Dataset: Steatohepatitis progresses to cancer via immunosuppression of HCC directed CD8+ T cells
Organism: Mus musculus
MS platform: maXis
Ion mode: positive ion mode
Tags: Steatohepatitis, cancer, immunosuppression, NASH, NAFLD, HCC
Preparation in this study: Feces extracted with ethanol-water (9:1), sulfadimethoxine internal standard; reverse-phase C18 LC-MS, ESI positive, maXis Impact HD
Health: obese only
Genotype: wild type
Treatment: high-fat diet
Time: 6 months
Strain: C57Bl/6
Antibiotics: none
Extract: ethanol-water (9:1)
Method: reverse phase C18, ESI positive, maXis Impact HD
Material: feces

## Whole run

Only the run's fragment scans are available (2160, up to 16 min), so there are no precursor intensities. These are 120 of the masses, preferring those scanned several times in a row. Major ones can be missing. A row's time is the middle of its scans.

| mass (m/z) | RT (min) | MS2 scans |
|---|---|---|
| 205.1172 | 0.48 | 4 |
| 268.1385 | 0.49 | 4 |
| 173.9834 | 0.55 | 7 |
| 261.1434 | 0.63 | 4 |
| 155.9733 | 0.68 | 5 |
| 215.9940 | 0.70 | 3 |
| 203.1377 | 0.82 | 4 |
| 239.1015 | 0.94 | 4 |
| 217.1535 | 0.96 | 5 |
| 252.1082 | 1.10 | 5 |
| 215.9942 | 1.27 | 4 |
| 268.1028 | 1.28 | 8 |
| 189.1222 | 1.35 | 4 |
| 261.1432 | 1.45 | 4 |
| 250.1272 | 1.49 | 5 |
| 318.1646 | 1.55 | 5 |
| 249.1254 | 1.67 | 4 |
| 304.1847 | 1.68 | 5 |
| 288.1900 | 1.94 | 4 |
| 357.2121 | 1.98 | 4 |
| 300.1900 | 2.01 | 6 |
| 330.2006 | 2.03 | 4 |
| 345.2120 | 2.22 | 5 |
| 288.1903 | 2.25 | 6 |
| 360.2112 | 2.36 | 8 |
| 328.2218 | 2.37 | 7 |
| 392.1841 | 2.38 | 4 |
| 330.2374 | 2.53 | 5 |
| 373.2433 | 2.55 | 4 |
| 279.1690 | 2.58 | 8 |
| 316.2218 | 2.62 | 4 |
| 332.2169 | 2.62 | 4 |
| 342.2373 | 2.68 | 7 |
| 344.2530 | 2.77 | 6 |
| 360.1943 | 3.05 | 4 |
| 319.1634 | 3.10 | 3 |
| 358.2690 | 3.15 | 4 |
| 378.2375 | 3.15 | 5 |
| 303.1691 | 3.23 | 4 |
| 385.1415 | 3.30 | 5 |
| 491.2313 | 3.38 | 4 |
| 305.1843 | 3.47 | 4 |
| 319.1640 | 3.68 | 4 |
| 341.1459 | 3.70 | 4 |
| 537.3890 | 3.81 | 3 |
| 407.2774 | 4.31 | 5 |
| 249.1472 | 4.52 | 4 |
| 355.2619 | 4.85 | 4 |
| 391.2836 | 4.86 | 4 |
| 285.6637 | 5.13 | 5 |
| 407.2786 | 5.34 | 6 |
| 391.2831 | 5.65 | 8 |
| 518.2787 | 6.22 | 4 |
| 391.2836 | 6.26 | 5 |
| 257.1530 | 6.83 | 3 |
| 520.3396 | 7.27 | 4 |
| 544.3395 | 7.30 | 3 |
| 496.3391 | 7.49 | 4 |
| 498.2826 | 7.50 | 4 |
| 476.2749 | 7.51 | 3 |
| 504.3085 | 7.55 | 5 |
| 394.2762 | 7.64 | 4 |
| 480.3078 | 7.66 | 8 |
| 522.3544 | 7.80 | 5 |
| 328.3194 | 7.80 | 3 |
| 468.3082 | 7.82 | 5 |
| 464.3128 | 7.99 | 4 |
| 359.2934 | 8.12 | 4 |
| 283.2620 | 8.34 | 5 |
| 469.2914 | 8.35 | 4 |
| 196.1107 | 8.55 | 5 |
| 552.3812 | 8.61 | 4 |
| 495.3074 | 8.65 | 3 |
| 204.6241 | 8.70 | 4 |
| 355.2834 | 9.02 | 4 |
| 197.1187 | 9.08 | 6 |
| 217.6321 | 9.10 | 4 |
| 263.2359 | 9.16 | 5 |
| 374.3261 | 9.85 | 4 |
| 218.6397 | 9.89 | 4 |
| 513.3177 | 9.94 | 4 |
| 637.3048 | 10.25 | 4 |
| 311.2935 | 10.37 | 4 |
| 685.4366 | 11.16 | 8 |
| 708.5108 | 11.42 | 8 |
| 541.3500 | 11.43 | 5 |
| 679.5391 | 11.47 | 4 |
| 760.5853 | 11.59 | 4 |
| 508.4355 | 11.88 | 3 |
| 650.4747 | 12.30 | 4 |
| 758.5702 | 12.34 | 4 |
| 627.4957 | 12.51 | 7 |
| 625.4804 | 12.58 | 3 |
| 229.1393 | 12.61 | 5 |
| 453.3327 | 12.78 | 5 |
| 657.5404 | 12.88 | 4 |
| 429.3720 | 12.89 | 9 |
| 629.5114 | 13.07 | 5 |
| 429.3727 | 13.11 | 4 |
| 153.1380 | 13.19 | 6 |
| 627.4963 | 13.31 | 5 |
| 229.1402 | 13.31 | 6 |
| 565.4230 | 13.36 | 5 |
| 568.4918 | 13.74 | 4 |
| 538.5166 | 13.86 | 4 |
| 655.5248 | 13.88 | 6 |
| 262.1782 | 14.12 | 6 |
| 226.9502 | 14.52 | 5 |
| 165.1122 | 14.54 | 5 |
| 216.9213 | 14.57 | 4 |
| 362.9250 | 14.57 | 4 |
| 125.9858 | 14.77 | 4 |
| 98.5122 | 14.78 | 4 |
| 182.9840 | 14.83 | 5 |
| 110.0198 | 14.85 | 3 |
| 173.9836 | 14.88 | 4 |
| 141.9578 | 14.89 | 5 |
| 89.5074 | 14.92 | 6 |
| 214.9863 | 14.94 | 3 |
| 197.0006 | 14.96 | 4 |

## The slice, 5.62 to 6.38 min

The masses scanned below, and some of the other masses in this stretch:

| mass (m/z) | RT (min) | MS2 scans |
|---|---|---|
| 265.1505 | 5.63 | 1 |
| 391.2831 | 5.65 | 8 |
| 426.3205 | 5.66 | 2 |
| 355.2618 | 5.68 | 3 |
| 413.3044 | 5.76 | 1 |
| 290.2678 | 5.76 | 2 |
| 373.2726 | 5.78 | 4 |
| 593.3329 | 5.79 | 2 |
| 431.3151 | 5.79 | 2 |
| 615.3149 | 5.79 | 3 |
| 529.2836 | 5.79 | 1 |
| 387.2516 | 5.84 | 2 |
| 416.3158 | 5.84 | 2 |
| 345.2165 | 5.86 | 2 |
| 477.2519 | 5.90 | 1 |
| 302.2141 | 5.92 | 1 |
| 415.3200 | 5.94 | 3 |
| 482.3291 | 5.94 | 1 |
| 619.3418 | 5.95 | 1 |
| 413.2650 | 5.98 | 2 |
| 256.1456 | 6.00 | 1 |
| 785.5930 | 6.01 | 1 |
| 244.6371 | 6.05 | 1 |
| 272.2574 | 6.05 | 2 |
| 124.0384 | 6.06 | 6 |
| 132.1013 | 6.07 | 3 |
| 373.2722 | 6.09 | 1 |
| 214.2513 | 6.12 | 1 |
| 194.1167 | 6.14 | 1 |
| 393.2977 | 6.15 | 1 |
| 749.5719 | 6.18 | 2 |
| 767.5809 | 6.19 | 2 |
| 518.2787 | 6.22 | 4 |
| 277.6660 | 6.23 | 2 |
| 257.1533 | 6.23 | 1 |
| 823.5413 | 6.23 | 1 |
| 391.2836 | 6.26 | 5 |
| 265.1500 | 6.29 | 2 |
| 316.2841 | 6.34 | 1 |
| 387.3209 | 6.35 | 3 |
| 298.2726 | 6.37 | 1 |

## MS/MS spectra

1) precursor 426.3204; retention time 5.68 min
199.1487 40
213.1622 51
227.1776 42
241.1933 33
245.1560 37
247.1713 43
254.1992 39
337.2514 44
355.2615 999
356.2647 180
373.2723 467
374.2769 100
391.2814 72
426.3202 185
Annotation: cholic acid, C24H40O5, [M+NH4]+, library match (level 2). SMILES CC(CCC(=O)O)C1CCC2C3C(O)CC4CC(O)CCC4(C)C3CC(O)C12C. Compound class: Lipids and lipid-like molecules > Steroids and steroid derivatives.
Peaks:
199.1487 = C15H19+
213.1622 = C16H21+
227.1776 = C17H23+
337.2514 = C24H33O+
355.2615 = C24H35O2+
373.2723 = C24H37O3+ (loss of 2 H2O + NH3)
391.2814 = C24H39O4+ (loss of H2O + NH3)
426.3202 = C24H44NO5+ (precursor)

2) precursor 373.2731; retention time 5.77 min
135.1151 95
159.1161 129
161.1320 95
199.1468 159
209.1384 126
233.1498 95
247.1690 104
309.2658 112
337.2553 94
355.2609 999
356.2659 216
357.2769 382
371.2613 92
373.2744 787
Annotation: Composition C24H37O3+; not identified further. Estimated probability 0.99. Likely class: Steroids and steroid derivatives.
Peaks:
135.1151 = C10H15+
159.1161 = C12H15+
161.1320 = C12H17+
199.1468 = C15H19+
247.1690 = C16H23O2+
355.2609 = C24H35O2+ (loss of H2O)
373.2744 = C24H37O3+ (precursor)

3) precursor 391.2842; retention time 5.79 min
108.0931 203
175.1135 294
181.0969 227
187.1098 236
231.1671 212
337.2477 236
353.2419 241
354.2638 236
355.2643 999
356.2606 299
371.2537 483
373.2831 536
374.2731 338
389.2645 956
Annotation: Appears at about the same time as scan 1, and together they fit one molecule, C24H40O5, as [M+NH4]+ there and [M+H-H2O]+ here. The ion is then C24H39O4+.

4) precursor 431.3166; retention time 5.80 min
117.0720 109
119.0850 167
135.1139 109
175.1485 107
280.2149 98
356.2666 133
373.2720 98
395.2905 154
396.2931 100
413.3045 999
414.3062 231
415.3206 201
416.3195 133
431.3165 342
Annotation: Ion formula probably C27H43O4+. Estimated probability 0.58.
Peaks:
119.0850 = C9H11+
175.1485 = C13H19+
373.2720 = C24H37O3+ (loss of C3H6O)
395.2905 = C27H39O2+ (loss of 2 H2O)
413.3045 = C27H41O3+ (loss of H2O)
431.3165 = C27H43O4+ (precursor)

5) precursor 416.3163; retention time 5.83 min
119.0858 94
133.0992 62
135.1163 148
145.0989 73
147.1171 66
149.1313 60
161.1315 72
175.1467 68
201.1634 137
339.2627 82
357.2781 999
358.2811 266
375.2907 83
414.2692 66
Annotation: Composition C26H42NO3+; not identified further. Estimated probability 0.94. Likely class: Steroids and steroid derivatives. This scan alone may not settle the call.
Peaks:
119.0858 = C9H11+
135.1163 = C10H15+
147.1171 = C11H15+
149.1313 = C11H17+
161.1315 = C12H17+
175.1467 = C13H19+
201.1634 = C15H21+
357.2781 = C24H37O2+ (loss of C2H5NO)
375.2907 = C24H39O3+ (loss of C2H3N)

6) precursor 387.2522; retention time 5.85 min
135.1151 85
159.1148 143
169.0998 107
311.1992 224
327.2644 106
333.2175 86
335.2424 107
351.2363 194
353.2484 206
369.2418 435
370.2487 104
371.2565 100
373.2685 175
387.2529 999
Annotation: Composition C24H35O4+; not identified further.

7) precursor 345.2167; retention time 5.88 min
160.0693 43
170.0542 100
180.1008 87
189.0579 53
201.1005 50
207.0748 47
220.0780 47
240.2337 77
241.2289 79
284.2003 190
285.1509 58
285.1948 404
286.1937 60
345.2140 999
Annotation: Ion formula probably C20H29N2O3+. Estimated probability 0.58.
Peaks:
180.1008 = C10H14NO2+
201.1005 = C12H13N2O+
207.0748 = C10H11N2O3+
284.2003 = C19H26NO+ (loss of CH3NO2)
285.1948 = C18H25N2O+ (loss of C2H4O2)
345.2140 = C20H29N2O3+ (precursor)

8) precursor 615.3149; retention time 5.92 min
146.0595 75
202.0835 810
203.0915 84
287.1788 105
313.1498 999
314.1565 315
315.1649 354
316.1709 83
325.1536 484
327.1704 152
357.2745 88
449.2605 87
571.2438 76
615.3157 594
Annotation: [M+Na]+ of C33H44N4O6; best candidate, uncertain: Urobilinogen, CCC1=C(C)C(Cc2[nH]c(Cc3[nH]c(CC4NC(=O)C(C)=C4CC)c(C)c3CCC(=O)O)c(CCC(=O)O)c2C)NC1=O. Estimated probability 0.53. Likely class: Tetrapyrroles and derivatives.
Candidates for C33H44N4O6 [M+Na]+, with the chance of each:
Urobilinogen, CCC1=C(C)C(Cc2[nH]c(Cc3[nH]c(CC4NC(=O)C(C)=C4CC)c(C)c3CCC(=O)O)c(CCC(=O)O)c2C)NC1=O 0.53
CCC1=C(C)C(Cc2[nH]c(Cc3[nH]c(CC4NC(=O)C(CC)=C4C)c(C)c3CCC(=O)O)c(CCC(=O)O)c2C)NC1=O 0.16
something else 0.31
Peaks:
146.0595 = C9H8NO+
202.0835 = C10H13NNaO2+
287.1788 = C22H23+
615.3157 = C33H44N4NaO6+ (precursor)

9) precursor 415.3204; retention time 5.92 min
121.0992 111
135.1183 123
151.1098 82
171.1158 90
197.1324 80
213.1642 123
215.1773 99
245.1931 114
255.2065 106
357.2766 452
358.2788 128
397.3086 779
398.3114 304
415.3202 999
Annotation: Composition C27H43O3+; not identified further. Estimated probability 0.99. Likely class: Steroids and steroid derivatives.
Peaks:
171.1158 = C13H15+
197.1324 = C15H17+
213.1642 = C16H21+
215.1773 = C16H23+
357.2766 = C24H37O2+ (loss of C3H6O)
397.3086 = C27H41O2+ (loss of H2O)
415.3202 = C27H43O3+ (precursor)

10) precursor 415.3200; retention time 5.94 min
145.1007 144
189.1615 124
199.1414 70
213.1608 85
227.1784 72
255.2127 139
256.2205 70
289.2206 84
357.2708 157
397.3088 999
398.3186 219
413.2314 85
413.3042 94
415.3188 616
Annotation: Ion C27H43O3+, likely [M+H]+ of C27H42O3; structure open. Estimated probability 0.70.
Peaks:
145.1007 = C11H13+
189.1615 = C14H21+
227.1784 = C17H23+
397.3088 = C27H41O2+ (loss of H2O)
415.3188 = C27H43O3+ (precursor)

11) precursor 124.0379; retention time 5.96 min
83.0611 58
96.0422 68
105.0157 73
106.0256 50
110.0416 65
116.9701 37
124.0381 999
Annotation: Ion formula probably C6H6NO2+. This scan alone may not settle the call.

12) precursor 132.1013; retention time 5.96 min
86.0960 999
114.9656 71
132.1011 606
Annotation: [M+H]+ of C6H13NO2; a weak lead is Leucine, CC(C)CC(N)C(=O)O or something close to it. Estimated probability 0.55. Likely class: Carboxylic acids and derivatives. This scan alone may not settle the call.
Peaks:
86.0960 = C5H12N+ (loss of CH2O2)
132.1011 = C6H14NO2+ (precursor)

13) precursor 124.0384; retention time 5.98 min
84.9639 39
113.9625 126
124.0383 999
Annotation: Composition C6H6NO2+; not identified further. This scan alone may not settle the call.

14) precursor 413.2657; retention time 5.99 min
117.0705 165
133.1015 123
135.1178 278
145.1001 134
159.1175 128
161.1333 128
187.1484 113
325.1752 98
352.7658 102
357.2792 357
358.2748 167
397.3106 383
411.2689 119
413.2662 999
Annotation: Ion formula probably C24H38NaO4+. This scan alone may not settle the call.

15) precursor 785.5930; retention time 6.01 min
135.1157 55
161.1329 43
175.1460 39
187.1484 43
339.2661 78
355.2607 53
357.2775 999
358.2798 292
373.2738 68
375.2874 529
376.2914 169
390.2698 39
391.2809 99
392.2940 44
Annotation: Composition C48H81O8+; not identified further. Estimated probability 1.00. Likely class: Steroids and steroid derivatives.
Peaks:
135.1157 = C10H15+
161.1329 = C12H17+
187.1484 = C14H19+
339.2661 = C24H35O+
355.2607 = C24H35O2+
357.2775 = C24H37O2+
373.2738 = C24H37O3+
375.2874 = C24H39O3+
391.2809 = C24H39O4+

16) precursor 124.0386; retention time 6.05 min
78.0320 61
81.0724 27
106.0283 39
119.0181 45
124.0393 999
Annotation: Composition C6H6NO2+; not identified further. This scan alone may not settle the call.

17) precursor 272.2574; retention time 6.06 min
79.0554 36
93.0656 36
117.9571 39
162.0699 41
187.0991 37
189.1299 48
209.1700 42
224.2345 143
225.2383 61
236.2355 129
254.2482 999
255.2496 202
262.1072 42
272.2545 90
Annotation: Composition C16H34NO2+; not identified further. This scan alone may not settle the call. Estimated probability 0.91.
Peaks:
236.2355 = C16H30N+ (loss of 2 H2O)
254.2482 = C16H32NO+ (loss of H2O)
272.2545 = C16H34NO2+ (precursor)

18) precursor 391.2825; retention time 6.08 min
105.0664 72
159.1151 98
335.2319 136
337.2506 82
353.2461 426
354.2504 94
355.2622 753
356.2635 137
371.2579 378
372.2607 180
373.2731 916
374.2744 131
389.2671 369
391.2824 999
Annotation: Composition C24H39O4+; not identified further.

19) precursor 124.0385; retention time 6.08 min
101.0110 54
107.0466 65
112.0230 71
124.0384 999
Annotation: Ion formula probably C6H6NO2+.

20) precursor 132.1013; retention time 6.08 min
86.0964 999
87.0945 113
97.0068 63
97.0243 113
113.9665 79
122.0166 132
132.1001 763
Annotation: [M+H]+ of C6H13NO2; a weak lead is Leucine, CC(C)CC(N)C(=O)O or something close to it. Estimated probability 0.59. Likely class: Carboxylic acids and derivatives.
Peaks:
86.0964 = C5H12N+ (loss of CH2O2)
132.1001 = C6H14NO2+ (precursor)

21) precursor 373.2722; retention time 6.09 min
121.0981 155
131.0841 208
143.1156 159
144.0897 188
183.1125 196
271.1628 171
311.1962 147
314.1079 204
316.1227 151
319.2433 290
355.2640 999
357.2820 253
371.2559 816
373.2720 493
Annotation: Composition C24H37O3+; not identified further.

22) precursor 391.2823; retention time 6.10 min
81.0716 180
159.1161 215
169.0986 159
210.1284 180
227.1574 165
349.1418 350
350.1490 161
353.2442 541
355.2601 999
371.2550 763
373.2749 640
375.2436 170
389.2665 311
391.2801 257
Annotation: Ion C24H39O4+, likely [M+H]+ of C24H38O4; structure open.

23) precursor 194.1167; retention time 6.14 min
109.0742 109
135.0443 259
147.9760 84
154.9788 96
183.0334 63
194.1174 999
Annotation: Composition C11H16NO2+; not identified further.

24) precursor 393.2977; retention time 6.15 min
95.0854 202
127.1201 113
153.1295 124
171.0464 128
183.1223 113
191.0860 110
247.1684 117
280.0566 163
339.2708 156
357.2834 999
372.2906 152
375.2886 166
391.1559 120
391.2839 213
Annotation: Ion formula probably C24H41O4+. Much of the strong signal is not assigned to this ion.

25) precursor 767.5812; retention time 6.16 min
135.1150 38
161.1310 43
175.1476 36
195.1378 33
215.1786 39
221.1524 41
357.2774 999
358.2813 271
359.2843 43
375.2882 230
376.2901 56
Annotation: Ion C48H79O7+, likely [M+H]+ of C48H78O7; structure open. Estimated probability 0.89. Likely class: Steroids and steroid derivatives.
Candidates for C48H78O7 [M+H]+, with the chance of each:
CC(CCC(=O)OC1CCC2(C)C(C1)CC(O)C1C2CCC2(C)C(C(C)CCC(=O)O)CCC12)C1CCC2C3C(O)CC4CC(O)CCC4(C)C3CCC12C 0.12
CC(CCC(=O)OC1CCC2(C)C(CCC3C2CC(O)C2(C)C(C(C)CCC(=O)O)CCC32)C1)C1CCC2C3CCC4CC(O)CCC4(C)C3CC(O)C12C 0.08
CC(CCC(=O)O)C1CCC2C3C(O)CC4CC(OC(=O)CCC(C)C5CCC6C7CCC8CC(O)CCC8(C)C7CC(O)C56C)CCC4(C)C3CCC12C 0.03
CC(CCC(=O)OC1CCC2(C)C(C1)CC(O)C1C2CCC2(C)C(C(C)CCC(=O)O)CCC12)C1CCC2C3CC(O)C4CC(O)CCC4(C)C3CCC12C 0.03
CC(CCC(=O)OC1CC2CC(O)CCC2(C)C2CCC3(C)C(C(C)CCC(=O)O)CCC3C12)C1CCC2C3C(O)CC4CC(O)CCC4(C)C3CCC12C 0.03
something else 0.71
Peaks:
161.1310 = C12H17+
221.1524 = C14H21O2+
357.2774 = C24H37O2+
375.2882 = C24H39O3+

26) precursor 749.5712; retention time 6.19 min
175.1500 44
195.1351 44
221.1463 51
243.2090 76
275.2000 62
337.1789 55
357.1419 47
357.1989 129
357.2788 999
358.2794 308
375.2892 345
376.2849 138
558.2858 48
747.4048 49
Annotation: Comes out with scan 25, and together they fit one molecule, C48H78O7, as [M+H]+ there and [M+H-H2O]+ here. So this ion is probably C48H77O6+.
Peaks:
243.2090 = C18H27+
275.2000 = C18H27O2+
337.1789 = C22H25O3+
357.2788 = C24H37O2+
375.2892 = C24H39O3+

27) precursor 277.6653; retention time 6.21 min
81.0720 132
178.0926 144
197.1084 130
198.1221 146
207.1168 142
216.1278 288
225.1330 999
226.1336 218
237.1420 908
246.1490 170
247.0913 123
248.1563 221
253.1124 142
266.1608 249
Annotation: Unassigned.

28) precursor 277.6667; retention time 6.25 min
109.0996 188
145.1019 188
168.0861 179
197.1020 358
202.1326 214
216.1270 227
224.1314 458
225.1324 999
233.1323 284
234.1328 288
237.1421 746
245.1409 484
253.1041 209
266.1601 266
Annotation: Unknown.

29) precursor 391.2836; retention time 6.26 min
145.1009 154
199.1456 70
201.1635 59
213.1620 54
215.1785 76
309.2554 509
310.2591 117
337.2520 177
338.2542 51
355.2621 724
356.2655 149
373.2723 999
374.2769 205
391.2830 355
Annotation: [M+H]+, C24H38O4, CC(CCC(=O)O)C1CCC2C3CCC4CC(O)CCC4(C)C3CC(=O)C12C, 12-Ketolithocholic acid [level 2]. Compound class: Steroids and steroid derivatives.
Peaks:
145.1009 = C11H13+
201.1635 = C15H21+
213.1620 = C16H21+
215.1785 = C16H23+
309.2554 = C23H33+
337.2520 = C24H33O+ (loss of 3 H2O)
355.2621 = C24H35O2+ (loss of 2 H2O)
373.2723 = C24H37O3+ (loss of H2O)
391.2830 = C24H39O4+ (precursor)

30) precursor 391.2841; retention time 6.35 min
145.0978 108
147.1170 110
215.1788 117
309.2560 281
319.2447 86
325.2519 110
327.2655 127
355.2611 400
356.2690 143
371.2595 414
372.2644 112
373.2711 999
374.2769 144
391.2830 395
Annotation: Composition C24H39O4+; not identified further. Estimated probability 1.00. Likely class: Steroids and steroid derivatives.
Peaks:
147.1170 = C11H15+
215.1788 = C16H23+
309.2560 = C23H33+
325.2519 = C23H33O+
327.2655 = C23H35O+ (loss of CH2O2 + H2O)
355.2611 = C24H35O2+ (loss of 2 H2O)
373.2711 = C24H37O3+ (loss of H2O)
391.2830 = C24H39O4+ (precursor)

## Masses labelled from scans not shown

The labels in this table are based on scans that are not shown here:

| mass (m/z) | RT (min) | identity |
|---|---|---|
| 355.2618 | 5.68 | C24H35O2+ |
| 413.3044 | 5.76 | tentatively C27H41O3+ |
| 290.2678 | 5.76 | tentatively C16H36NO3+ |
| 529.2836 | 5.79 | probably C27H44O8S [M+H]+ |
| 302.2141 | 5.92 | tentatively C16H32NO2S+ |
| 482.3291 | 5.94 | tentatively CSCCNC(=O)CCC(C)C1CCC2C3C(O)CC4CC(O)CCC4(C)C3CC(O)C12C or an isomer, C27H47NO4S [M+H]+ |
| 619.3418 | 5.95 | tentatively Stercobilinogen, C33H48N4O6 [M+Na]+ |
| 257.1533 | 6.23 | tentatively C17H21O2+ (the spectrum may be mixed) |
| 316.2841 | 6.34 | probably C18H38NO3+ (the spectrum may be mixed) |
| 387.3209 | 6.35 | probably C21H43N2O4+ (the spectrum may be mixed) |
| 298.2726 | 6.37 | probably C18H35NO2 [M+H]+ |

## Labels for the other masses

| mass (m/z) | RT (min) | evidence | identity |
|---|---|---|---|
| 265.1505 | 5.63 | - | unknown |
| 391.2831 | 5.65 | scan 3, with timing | probably [M+H-H2O]+ of the molecule that gives 426.3205 (putatively cholic acid) |
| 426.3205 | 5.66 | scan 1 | putatively cholic acid, C24H40O5 [M+NH4]+ |
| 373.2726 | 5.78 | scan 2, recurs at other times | C24H37O3+ (perhaps background, or a peak's tail) |
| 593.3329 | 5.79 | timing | probably [M+H]+ of the molecule that gives 615.3149 (tentatively Urobilinogen) |
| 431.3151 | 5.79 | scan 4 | tentatively C27H43O4+ |
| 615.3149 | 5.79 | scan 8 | tentatively Urobilinogen, C33H44N4O6 [M+Na]+ |
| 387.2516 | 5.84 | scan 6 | probably C24H35O4+ |
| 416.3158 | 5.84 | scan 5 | probably C26H42NO3+ |
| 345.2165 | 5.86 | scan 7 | tentatively C20H29N2O3+ |
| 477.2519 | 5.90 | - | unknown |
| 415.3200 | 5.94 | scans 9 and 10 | probably C27H42O3 [M+H]+ |
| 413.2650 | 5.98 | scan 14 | tentatively C24H38NaO4+ |
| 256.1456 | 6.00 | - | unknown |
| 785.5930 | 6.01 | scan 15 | C48H81O8+ |
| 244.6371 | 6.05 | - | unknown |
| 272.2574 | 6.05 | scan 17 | probably C16H34NO2+ |
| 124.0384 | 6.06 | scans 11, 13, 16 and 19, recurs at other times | tentatively C6H6NO2+ (perhaps background, or a peak's tail) |
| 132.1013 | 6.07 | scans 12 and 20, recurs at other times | tentatively Leucine or an isomer, C6H13NO2 [M+H]+ (perhaps background, or a peak's tail) |
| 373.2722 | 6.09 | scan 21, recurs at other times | probably C24H37O3+ (perhaps background, or a peak's tail) |
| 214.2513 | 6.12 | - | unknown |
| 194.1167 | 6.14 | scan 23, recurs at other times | probably C11H16NO2+ (perhaps background, or a peak's tail) |
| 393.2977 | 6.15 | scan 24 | tentatively C24H41O4+ (the spectrum may be mixed) |
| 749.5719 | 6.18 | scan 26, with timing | probably [M+H-H2O]+ of the molecule that gives 767.5809 (C48H78O7) |
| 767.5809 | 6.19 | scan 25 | probably C48H78O7 [M+H]+ |
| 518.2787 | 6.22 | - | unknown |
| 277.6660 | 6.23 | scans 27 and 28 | unknown |
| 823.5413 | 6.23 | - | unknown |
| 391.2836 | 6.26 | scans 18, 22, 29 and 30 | putatively 12-Ketolithocholic acid, C24H38O4 [M+H]+ |
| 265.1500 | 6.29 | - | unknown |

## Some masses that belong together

- At 5.66 min, 2 masses probably come from one molecule, putatively cholic acid (C24H40O5): 426.3205 [M+NH4]+ and 391.2831 [M+H-H2O]+.
- At 5.79 min, 2 masses probably come from one molecule, tentatively Urobilinogen (C33H44N4O6): 615.3149 [M+Na]+ and 593.3329 [M+H]+.
- At 6.19 min, 2 masses probably come from one molecule, C48H78O7: 767.5809 [M+H]+ and 749.5719 [M+H-H2O]+.